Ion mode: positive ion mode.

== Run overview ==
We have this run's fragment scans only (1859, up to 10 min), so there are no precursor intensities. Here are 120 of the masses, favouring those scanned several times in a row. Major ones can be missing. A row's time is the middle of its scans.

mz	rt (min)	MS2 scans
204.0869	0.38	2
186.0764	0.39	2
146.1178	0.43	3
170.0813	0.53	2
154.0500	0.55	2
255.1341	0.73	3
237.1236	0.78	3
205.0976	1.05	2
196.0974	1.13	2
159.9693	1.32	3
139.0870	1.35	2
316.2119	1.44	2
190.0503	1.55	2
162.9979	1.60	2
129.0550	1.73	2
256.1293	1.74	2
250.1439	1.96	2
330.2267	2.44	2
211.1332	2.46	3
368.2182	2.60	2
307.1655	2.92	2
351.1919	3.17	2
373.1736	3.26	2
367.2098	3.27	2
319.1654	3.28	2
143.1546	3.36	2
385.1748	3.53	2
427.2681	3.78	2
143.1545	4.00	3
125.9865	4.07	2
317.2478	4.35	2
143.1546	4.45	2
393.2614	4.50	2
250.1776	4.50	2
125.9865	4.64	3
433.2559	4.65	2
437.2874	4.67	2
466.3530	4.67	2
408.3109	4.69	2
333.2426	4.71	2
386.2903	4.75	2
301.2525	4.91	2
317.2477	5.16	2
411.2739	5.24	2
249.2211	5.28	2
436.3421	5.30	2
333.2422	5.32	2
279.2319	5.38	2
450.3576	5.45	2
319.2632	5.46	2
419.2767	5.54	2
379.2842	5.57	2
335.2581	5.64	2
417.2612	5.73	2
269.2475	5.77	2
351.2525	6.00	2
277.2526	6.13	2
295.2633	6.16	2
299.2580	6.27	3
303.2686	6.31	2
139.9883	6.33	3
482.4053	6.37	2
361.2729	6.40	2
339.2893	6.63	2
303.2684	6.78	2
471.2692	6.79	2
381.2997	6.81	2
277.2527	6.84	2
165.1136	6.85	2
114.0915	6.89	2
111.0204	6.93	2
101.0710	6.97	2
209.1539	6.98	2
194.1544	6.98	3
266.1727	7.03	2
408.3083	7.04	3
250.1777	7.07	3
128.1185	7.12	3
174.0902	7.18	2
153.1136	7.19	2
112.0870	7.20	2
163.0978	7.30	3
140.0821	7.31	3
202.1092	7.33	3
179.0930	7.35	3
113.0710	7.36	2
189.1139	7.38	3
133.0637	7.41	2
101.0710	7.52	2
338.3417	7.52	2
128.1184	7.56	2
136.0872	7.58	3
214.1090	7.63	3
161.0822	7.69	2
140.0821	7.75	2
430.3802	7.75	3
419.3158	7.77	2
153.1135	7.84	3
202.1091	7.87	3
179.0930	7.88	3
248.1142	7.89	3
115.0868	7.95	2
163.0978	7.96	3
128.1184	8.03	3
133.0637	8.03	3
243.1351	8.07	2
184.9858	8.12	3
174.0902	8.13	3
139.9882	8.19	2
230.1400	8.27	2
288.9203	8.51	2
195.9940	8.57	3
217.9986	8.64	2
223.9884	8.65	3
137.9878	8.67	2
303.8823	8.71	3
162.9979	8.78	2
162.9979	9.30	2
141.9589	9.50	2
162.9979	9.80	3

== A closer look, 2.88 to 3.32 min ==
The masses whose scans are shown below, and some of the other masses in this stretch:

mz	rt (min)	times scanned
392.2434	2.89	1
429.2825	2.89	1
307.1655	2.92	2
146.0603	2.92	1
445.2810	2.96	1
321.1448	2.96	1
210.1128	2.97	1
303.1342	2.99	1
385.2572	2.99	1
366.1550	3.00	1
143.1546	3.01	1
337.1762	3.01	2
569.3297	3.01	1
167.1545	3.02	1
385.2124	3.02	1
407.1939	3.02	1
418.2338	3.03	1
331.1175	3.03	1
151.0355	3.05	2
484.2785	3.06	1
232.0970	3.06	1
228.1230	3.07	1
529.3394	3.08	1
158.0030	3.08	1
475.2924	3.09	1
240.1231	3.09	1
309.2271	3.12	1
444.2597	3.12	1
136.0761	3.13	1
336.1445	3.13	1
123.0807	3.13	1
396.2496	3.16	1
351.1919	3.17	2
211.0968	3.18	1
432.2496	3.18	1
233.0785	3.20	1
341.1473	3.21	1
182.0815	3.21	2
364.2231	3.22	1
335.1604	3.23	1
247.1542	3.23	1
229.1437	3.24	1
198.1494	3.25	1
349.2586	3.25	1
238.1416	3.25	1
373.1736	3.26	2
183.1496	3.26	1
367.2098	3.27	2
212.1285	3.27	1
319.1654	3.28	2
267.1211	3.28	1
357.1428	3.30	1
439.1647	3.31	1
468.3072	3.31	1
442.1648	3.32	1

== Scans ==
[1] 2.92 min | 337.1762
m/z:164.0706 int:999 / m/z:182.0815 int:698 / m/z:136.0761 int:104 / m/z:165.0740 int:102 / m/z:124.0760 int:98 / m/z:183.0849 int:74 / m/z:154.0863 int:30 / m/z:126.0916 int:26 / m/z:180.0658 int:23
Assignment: Ion C17H25N2O5+, likely [M+H]+ of C17H24N2O5; structure open. This scan alone may not settle the call. (p = 0.76).
Peak formulas, by exact mass: 124.0760 C7H10NO+ | 136.0761 C8H10NO+ | 164.0706 C9H10NO2+ (C8H15NO3 lost) | 182.0815 C9H12NO3+ (C8H13NO2 lost)

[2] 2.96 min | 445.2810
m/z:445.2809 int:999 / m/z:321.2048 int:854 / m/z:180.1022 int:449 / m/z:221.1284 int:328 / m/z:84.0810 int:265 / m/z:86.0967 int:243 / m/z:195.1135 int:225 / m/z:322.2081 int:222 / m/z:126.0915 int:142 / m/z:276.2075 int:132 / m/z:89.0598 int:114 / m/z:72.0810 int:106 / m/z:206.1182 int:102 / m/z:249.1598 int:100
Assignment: Ion formula probably C24H37N4O4+. This ion alone may not settle the call. (p = 0.71).
Peak formulas, by exact mass: 72.0810 C4H10N+ | 84.0810 C5H10N+ | 86.0967 C5H12N+ | 126.0915 C7H12NO+ | 180.1022 C10H14NO2+ | 195.1135 C10H15N2O2+ | 206.1182 C12H16NO2+ | 221.1284 C12H17N2O2+ | 249.1598 C14H21N2O2+ (C10H16N2O2 lost) | 276.2075 C16H26N3O+ (C8H11NO3 lost) | 321.2048 C17H27N3O3+• | 445.2809 C24H37N4O4+ (precursor)

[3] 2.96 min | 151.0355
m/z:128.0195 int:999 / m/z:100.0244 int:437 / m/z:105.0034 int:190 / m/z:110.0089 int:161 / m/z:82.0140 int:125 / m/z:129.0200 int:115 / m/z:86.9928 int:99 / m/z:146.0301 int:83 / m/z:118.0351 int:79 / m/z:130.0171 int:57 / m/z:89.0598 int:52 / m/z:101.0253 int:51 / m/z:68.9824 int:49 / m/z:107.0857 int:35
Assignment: Likely magnesium adduct ion: MgC5H7N2O2+. (p = 0.79)

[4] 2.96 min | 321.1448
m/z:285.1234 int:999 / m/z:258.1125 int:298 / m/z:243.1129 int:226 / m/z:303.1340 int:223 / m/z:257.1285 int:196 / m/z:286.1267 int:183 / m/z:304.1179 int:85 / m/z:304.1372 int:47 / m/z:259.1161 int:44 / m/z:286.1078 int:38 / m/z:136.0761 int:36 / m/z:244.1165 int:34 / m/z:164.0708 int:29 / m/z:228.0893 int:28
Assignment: Ion C16H21N2O5+, likely [M+H]+ of C16H20N2O5; structure open. (p = 0.90).
Peak formulas, by exact mass: 243.1129 C14H15N2O2+ (C2H6O3 lost) | 257.1285 C15H17N2O2+ (CH2O2 + H2O lost) | 258.1125 C15H16NO3+ (CH5NO2 lost) | 285.1234 C16H17N2O3+ (2 H2O lost) | 303.1340 C16H19N2O4+ (H2O lost) | 304.1179 C16H18NO5+ (NH3 lost)

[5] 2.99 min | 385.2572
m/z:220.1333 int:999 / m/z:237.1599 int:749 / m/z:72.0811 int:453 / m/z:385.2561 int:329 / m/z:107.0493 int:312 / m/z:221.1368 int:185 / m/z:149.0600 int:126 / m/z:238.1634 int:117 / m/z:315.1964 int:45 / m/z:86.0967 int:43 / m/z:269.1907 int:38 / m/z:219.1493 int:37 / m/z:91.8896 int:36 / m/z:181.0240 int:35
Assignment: Fragments with one fitting formula: 107.0493 C7H7O+, 72.0811 C4H10N+.

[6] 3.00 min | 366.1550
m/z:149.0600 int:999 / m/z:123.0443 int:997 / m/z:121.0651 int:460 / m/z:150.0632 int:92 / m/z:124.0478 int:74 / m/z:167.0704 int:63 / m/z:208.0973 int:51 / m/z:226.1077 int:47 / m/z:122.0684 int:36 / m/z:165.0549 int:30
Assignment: Ion C18H24NO7+, likely [M+NH4]+ of C18H20O7; structure open. (p = 0.93).
Peak formulas, by exact mass: 121.0651 C8H9O+ | 123.0443 C7H7O2+ | 149.0600 C9H9O2+ | 167.0704 C9H11O3+ (C9H13NO4 lost) | 208.0973 C11H14NO3+ (C7H10O4 lost) | 226.1077 C11H16NO4+ (C7H8O3 lost)

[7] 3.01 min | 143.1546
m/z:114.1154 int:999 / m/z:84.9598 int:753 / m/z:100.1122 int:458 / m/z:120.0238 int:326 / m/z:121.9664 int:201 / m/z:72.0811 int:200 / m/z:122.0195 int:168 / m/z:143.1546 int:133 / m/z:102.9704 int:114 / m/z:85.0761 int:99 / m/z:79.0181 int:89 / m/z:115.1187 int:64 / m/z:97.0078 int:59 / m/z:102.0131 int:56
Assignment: Ion C8H19N2+, likely [M+H]+ of C8H18N2; structure open. (p = 0.73).
Peak formulas, by exact mass: 72.0811 C4H10N+ (C4H9N lost) | 85.0761 C4H9N2+ (C4H10 lost) | 100.1122 C6H14N+ (C2H5N lost) | 143.1546 C8H19N2+ (precursor)

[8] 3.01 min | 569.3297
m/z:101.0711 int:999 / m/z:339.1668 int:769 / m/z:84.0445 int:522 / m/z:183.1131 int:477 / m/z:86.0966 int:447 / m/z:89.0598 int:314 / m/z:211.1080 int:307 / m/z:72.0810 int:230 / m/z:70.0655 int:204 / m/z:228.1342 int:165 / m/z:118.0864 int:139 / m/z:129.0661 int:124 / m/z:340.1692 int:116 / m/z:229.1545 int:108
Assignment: Ion C26H45N6O8+, likely [M+H]+ of C26H44N6O8; structure open. (p = 0.92). Likely class: Polypeptides.
Peak formulas, by exact mass: 70.0655 C4H8N+ | 72.0810 C4H10N+ | 84.0445 C4H6NO+ | 86.0966 C5H12N+ | 89.0598 C4H9O2+ | 101.0711 C4H9N2O+ | 118.0864 C5H12NO2+ | 129.0661 C5H9N2O2+ | 183.1131 C9H15N2O2+ | 211.1080 C10H15N2O3+ | 228.1342 C10H18N3O3+ | 229.1545 C11H21N2O3+ | 339.1668 C15H23N4O5+
Chance of each structure for C26H44N6O8 [M+H]+: CCC(C)C(NC(=O)C(CCC(N)=O)NC(=O)C(NC(=O)C1CCC(=O)N1)C(C)C)C(=O)NC(C(=O)O)C(C)C (in silico), p=0.06 | CC(C)CC(NC(=O)C(CCC(N)=O)NC(=O)C(NC(=O)C1CCC(=O)N1)C(C)C)C(=O)NC(C(=O)O)C(C)C (in silico), p=0.05 | other, p=0.89

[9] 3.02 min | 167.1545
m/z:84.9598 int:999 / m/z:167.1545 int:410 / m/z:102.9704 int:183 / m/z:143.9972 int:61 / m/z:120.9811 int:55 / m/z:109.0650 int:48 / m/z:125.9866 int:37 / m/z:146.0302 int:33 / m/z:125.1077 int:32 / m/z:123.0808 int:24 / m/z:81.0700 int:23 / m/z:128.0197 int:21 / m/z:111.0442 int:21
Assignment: Ion formula probably C10H19N2+. This spectrum alone may not be enough to confirm it. Some main peaks are unassigned, so the spectrum may be mixed.

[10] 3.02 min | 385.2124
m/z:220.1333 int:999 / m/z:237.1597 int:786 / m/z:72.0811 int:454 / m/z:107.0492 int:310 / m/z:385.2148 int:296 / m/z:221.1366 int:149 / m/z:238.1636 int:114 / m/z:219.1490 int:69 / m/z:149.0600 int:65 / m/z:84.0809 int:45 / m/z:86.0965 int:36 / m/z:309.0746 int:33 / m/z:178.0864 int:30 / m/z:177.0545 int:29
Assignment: The ion is C22H29N2O4+. (p = 0.98).
Peak formulas, by exact mass: 72.0811 C4H10N+ | 84.0809 C5H10N+ | 107.0492 C7H7O+ | 149.0600 C9H9O2+ | 219.1490 C13H19N2O+ (C9H10O3 lost) | 220.1333 C13H18NO2+ (C9H11NO2 lost) | 237.1597 C13H21N2O2+ (C9H8O2 lost) | 385.2148 C22H29N2O4+ (precursor)

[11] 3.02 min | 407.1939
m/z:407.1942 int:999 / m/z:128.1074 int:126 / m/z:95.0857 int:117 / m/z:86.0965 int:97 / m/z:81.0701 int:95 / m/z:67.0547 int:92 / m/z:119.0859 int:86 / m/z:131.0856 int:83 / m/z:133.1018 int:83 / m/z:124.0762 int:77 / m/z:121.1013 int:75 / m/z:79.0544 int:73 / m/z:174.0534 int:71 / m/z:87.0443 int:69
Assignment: Ion C22H28N2NaO4+, likely [M+Na]+ of C22H28N2O4; structure open. This ion alone may not settle the call. (p = 0.91).
Peak formulas, by exact mass: 67.0547 C5H7+ | 79.0544 C6H7+ | 81.0701 C6H9+ | 86.0965 C5H12N+ | 87.0443 C4H7O2+ | 95.0857 C7H11+ | 119.0859 C9H11+ | 121.1013 C9H13+ | 124.0762 C7H10NO+ | 128.1074 C7H14NO+ | 131.0856 C10H11+ | 133.1018 C10H13+ | 174.0534 C8H9NNaO2+ | 407.1942 C22H28N2NaO4+ (precursor)

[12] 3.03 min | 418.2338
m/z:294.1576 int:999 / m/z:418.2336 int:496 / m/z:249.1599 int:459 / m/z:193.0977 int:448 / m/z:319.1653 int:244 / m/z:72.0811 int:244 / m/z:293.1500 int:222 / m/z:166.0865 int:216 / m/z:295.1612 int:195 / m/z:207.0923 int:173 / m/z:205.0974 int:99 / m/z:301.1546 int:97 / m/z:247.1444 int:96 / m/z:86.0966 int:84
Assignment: Formula candidates: C22H32N3O5+, score 0.88. If right, neutral C22H31N3O5, [M+H]+. Assuming C22H32N3O5+: assigned ions: 319.1653 C17H23N2O4+, 301.1546 C17H21N2O3+, 293.1500 C15H21N2O4+, 249.1599 C14H21N2O2+, 247.1444 C14H19N2O2+, 207.0923 C14H11N2+, 205.0974 C11H13N2O2+, 193.0977 C10H13N2O2+, 166.0865 C9H12NO2+, 86.0966 C5H12N+, 72.0811 C4H10N+.

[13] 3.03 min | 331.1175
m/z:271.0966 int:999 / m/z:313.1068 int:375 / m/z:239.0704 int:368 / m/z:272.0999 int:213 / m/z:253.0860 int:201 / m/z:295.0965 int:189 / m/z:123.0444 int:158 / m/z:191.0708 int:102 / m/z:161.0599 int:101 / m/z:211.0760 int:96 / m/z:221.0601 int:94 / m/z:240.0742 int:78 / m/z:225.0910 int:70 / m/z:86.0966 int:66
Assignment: Ion C18H19O6+, likely [M+H]+ of C18H18O6; structure open. (p = 0.72).
Peak formulas, by exact mass: 123.0444 C7H7O2+ | 161.0599 C10H9O2+ (C8H10O4 lost) | 191.0708 C11H11O3+ (C7H8O3 lost) | 211.0760 C14H11O2+ (C4H8O4 lost) | 221.0601 C15H9O2+ | 225.0910 C15H13O2+ (C3H6O4 lost) | 239.0704 C15H11O3+ (C3H8O3 lost) | 253.0860 C16H13O3+ (C2H6O3 lost) | 271.0966 C16H15O4+ (C2H4O2 lost) | 295.0965 C18H15O4+ (2 H2O lost) | 313.1068 C18H17O5+ (H2O lost)

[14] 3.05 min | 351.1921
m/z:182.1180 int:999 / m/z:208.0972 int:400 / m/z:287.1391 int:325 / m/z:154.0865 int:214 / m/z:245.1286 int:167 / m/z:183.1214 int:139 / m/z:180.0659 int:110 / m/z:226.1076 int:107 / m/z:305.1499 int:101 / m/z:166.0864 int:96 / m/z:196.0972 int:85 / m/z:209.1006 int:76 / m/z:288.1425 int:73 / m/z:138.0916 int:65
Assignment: Mass differences fit C2H6O to 305.1499. Fragments with one fitting formula: 154.0865 C8H12NO2+, 138.0916 C8H12NO+. Formula candidates: C18H27N2O5+, score 0.18.

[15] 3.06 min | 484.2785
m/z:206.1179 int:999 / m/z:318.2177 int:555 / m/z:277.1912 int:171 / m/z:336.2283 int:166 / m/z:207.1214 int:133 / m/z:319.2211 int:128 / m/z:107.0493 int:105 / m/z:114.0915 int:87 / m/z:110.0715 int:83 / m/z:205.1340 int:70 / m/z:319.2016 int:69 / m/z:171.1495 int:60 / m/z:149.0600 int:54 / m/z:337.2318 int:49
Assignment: [M+H]+ of C27H37N3O5; best candidate, uncertain: CC(=O)NCCCCN(CCCNC(=O)CCc1ccc(O)cc1)C(=O)CCc1ccc(O)cc1. (p = 0.66).
Peak formulas, by exact mass: 107.0493 C7H7O+ | 110.0715 C5H8N3+ | 114.0915 C6H12NO+ | 149.0600 C9H9O2+ | 171.1495 C9H19N2O+ | 205.1340 C12H17N2O+ | 206.1179 C12H16NO2+ | 277.1912 C16H25N2O2+ | 318.2177 C18H28N3O2+ (C9H10O3 lost) | 319.2016 C18H27N2O3+ (C9H11NO2 lost) | 336.2283 C18H30N3O3+ (C9H8O2 lost)
Chance of each structure for C27H37N3O5 [M+H]+: CC(=O)NCCCCN(CCCNC(=O)CCc1ccc(O)cc1)C(=O)CCc1ccc(O)cc1, p=0.66 | other, p=0.34

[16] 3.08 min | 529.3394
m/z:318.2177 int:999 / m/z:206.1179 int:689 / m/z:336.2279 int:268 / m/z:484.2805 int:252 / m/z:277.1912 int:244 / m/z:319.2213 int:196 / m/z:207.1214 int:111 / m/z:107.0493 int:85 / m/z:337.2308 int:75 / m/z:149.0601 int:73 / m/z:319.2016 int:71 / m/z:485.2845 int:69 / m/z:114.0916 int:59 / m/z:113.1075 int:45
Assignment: Fragments with one fitting formula: 114.0916 C6H12NO+, 107.0493 C7H7O+.

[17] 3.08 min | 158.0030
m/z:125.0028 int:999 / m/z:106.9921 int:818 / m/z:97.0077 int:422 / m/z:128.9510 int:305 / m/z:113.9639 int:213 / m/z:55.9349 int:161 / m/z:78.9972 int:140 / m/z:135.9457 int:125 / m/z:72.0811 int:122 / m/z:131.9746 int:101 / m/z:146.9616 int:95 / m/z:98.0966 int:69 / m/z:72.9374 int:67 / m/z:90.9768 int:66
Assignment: No confident match or formula.

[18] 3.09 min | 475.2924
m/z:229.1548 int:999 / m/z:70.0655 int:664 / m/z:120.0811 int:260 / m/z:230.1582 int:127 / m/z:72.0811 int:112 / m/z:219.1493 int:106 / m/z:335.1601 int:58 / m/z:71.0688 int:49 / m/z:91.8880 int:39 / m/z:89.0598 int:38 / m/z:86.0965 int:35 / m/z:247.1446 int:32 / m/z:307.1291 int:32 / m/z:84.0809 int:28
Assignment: Ion C25H39N4O5+, likely [M+H]+ of C25H38N4O5; structure open. (p = 0.99). Likely class: Polypeptides.
Peak formulas, by exact mass: 70.0655 C4H8N+ | 72.0811 C4H10N+ | 120.0811 C8H10N+ | 219.1493 C13H19N2O+ | 229.1548 C11H21N2O3+ | 335.1601 C17H23N2O5+ (C8H16N2 lost)
Chance of each structure for C25H38N4O5 [M+H]+: CCC(C)C(NC(=O)C1CCCN1C(=O)C(Cc1ccccc1)NC(=O)C(N)C(C)C)C(=O)O (in silico), p=0.08 | CC(C)CC(NC(=O)C1CCCN1C(=O)C(Cc1ccccc1)NC(=O)C(N)C(C)C)C(=O)O (in silico), p=0.07 | other, p=0.85

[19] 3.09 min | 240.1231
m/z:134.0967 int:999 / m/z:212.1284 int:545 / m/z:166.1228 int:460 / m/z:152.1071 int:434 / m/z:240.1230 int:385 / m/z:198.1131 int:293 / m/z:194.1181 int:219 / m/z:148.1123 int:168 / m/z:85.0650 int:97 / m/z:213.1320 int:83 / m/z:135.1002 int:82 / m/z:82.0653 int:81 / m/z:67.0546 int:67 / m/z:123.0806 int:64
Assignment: The ion is C12H18NO4+. (p = 0.98).
Peak formulas, by exact mass: 67.0546 C5H7+ (C7H11NO4 lost) | 82.0653 C5H8N+ (C7H10O4 lost) | 85.0650 C5H9O+ (C7H9NO3 lost) | 123.0806 C8H11O+ (C4H7NO3 lost) | 134.0967 C9H12N+ (C3H6O4 lost) | 148.1123 C10H14N+ (C2H4O4 lost) | 152.1071 C9H14NO+ (C3H4O3 lost) | 166.1228 C10H16NO+ (C2H2O3 lost) | 194.1181 C11H16NO2+ (CH2O2 lost) | 198.1131 C10H16NO3+ (C2H2O lost) | 212.1284 C11H18NO3+ (CO lost) | 240.1230 C12H18NO4+ (precursor)

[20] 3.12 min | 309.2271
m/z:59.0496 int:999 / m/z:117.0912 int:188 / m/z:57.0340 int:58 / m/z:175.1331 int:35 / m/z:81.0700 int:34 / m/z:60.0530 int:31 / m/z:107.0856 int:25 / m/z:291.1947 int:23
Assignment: Ion C15H33O6+, likely [M+H]+ of C15H32O6; structure open. (p = 0.97). Likely class: Organooxygen compounds.
Peak formulas, by exact mass: 57.0340 C3H5O+ | 59.0496 C3H7O+ | 117.0912 C6H13O2+ (C9H20O4 lost)
Chance of each structure for C15H32O6 [M+H]+: PPG (5), CC(O)COC(C)COC(C)COC(C)COC(C)CO, p=0.28 | CC(O)COCC(C)OC(C)COCC(C)OC(C)CO, p=0.08 | CC(O)COC(C)COCC(C)OCC(C)OCC(C)O, p=0.04 | OCCCOCCCOCCCOCCCOCCCO, p=0.03 | other, p=0.57

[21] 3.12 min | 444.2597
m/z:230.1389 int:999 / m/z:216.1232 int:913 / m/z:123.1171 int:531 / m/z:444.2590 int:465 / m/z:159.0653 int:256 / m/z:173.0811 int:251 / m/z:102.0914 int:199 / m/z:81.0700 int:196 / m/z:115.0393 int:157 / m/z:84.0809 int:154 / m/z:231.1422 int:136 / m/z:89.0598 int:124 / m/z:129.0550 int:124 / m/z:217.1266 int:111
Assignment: Ion formula probably C22H38NO8+. (p = 0.69).
Peak formulas, by exact mass: 81.0700 C6H9+ | 84.0809 C5H10N+ | 89.0598 C4H9O2+ | 102.0914 C5H12NO+ | 115.0393 C5H7O3+ | 123.1171 C9H15+ | 129.0550 C6H9O3+ | 159.0653 C7H11O4+ | 173.0811 C8H13O4+ | 216.1232 C10H18NO4+ | 230.1389 C11H20NO4+ | 444.2590 C22H38NO8+ (precursor)
Chance of each structure for C22H37NO8 [M+H]+: CCOC(=O)CCC(=O)OCCN1C(C)(C)CC(OC(=O)CCC(=O)OC)CC1(C)C (in silico), p=0.12 | other, p=0.88

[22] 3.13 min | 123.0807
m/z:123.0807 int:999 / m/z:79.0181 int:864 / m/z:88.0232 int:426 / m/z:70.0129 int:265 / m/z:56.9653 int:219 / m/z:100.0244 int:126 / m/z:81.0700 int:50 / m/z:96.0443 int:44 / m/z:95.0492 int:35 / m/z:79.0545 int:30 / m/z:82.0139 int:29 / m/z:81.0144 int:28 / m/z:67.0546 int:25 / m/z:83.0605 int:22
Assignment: Ion C8H11O+, likely [M+H]+ of C8H10O; structure open.

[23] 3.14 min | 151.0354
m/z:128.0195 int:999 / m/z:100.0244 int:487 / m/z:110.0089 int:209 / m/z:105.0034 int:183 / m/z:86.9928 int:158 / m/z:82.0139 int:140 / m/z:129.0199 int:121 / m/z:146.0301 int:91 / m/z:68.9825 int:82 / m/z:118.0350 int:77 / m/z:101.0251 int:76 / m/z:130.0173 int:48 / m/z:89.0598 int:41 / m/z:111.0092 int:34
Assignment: Likely magnesium adduct ion: MgC5H7N2O2+. (p = 0.79)

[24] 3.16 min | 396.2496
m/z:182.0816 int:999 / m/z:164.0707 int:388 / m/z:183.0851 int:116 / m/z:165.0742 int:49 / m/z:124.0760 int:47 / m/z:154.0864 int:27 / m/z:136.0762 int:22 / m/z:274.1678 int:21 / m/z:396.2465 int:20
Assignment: Formula candidates: C20H34N3O5+, score 0.87. If right, neutral C20H33N3O5, [M+H]+. Assuming C20H34N3O5+: fragments: 182.0816 C9H12NO3+, 164.0707 C9H10NO2+, 124.0760 C7H10NO+.

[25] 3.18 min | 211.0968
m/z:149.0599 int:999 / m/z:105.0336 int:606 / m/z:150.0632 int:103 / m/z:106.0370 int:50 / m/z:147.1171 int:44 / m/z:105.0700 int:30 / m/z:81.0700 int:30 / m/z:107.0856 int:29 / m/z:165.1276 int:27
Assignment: Likely 2-(2-Hydroxyethoxy)ethyl benzoate, O=C(OCCOCCO)c1ccccc1 (C11H14O4, [M+H]+). (p = 0.75).
Peak formulas, by exact mass: 105.0336 C7H5O+ benzoyl | 149.0599 C9H9O2+ (*CCOC(=O)c1ccccc1)
Chance of each structure for C11H14O4 [M+H]+: 2-(2-Hydroxyethoxy)ethyl benzoate, O=C(OCCOCCO)c1ccccc1, p=0.75 | other, p=0.25

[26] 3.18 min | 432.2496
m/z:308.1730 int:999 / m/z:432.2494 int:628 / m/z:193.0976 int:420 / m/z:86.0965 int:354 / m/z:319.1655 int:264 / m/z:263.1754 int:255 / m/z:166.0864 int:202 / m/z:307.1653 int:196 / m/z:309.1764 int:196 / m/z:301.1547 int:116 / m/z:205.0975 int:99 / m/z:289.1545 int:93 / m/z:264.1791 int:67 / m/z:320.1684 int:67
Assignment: Fragments with one fitting formula: 86.0965 C5H12N+. Formula candidates: C23H34N3O5+, score 0.49.

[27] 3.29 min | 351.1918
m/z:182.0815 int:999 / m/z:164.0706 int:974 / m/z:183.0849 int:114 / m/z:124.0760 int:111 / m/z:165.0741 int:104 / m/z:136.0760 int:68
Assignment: Ion formula probably C18H27N2O5+. This ion alone may not settle the call. (p = 0.80).
Peak formulas, by exact mass: 124.0760 C7H10NO+ | 136.0760 C8H10NO+ | 164.0706 C9H10NO2+ (C9H17NO3 lost) | 182.0815 C9H12NO3+ (C9H15NO2 lost)

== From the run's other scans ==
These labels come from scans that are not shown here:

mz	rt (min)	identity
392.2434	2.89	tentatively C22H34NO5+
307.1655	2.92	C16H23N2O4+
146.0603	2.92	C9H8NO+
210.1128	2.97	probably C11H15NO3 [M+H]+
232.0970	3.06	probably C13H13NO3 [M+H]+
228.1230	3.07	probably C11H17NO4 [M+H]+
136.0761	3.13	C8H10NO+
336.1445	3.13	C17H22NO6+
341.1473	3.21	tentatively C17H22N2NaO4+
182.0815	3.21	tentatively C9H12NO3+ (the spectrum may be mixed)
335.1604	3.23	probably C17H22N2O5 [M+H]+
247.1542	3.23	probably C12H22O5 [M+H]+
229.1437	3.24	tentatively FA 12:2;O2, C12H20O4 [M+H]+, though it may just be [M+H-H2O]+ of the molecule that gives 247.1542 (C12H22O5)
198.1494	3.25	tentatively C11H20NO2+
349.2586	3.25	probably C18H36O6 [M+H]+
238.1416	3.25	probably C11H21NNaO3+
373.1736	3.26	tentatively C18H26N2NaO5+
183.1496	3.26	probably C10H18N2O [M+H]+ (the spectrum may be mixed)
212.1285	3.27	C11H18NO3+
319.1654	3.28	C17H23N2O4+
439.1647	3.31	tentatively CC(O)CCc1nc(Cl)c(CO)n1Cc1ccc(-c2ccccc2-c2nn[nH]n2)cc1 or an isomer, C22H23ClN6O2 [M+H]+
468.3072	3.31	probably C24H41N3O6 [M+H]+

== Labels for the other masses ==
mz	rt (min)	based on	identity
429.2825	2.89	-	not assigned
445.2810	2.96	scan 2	tentatively C24H37N4O4+
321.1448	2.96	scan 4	probably C16H20N2O5 [M+H]+
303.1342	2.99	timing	probably [M+H-H2O]+ of the molecule that gives 321.1448 (C16H20N2O5)
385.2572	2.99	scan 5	not assigned
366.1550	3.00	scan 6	probably C18H20O7 [M+NH4]+
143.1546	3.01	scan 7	probably C8H18N2 [M+H]+
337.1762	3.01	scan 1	probably C17H24N2O5 [M+H]+
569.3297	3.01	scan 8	probably C26H44N6O8 [M+H]+
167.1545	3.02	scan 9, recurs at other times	tentatively C10H19N2+ (the spectrum may be mixed) (perhaps background, or a peak's tail)
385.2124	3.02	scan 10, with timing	probably [M+H]+ of the molecule that gives 407.1939 (C22H28N2O4)
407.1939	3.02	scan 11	probably C22H28N2O4 [M+Na]+
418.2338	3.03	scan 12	not assigned
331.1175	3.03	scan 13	probably C18H18O6 [M+H]+
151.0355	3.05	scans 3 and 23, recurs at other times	probably a magnesium adduct ion (perhaps background, or a peak's tail)
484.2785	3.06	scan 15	tentatively CC(=O)NCCCCN(CCCNC(=O)CCc1ccc(O)cc1)C(=O)CCc1ccc(O)cc1, C27H37N3O5 [M+H]+
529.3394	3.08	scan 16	not assigned
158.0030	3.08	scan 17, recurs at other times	not assigned (perhaps background, or a peak's tail)
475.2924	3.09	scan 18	probably C25H38N4O5 [M+H]+
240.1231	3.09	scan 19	C12H18NO4+
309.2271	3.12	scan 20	probably C15H32O6 [M+H]+
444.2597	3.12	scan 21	tentatively C22H38NO8+
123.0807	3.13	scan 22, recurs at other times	probably C8H10O [M+H]+ (perhaps background, or a peak's tail)
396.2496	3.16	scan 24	not assigned
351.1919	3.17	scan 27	tentatively C18H27N2O5+
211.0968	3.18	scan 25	likely 2-(2-Hydroxyethoxy)ethyl benzoate, C11H14O4 [M+H]+, usually a lab contaminant
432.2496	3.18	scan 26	not assigned
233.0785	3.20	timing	probably [M+Na]+ of the molecule that gives 211.0968 (likely 2-(2-Hydroxyethoxy)ethyl benzoate), usually a lab contaminant
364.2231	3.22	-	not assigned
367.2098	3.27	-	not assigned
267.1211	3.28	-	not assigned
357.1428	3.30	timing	probably [M+Na]+ of the molecule that gives 335.1604 (C17H22N2O5)
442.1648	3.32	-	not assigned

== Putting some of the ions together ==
- At 2.96 min, 2 masses probably come from one molecule, C16H20N2O5: 321.1448 [M+H]+ and 303.1342 [M+H-H2O]+.
- At 3.02 min, 2 masses probably come from one molecule, C22H28N2O4: 407.1939 [M+Na]+ and 385.2124 [M+H]+.
- At 3.18 min, 2 masses probably come from one molecule, likely 2-(2-Hydroxyethoxy)ethyl benzoate (C11H14O4), usually a lab contaminant: 211.0968 [M+H]+ and 233.0785 [M+Na]+.
- At 3.23 min, 2 masses probably come from one molecule, C17H22N2O5: 335.1604 [M+H]+ and 357.1428 [M+Na]+.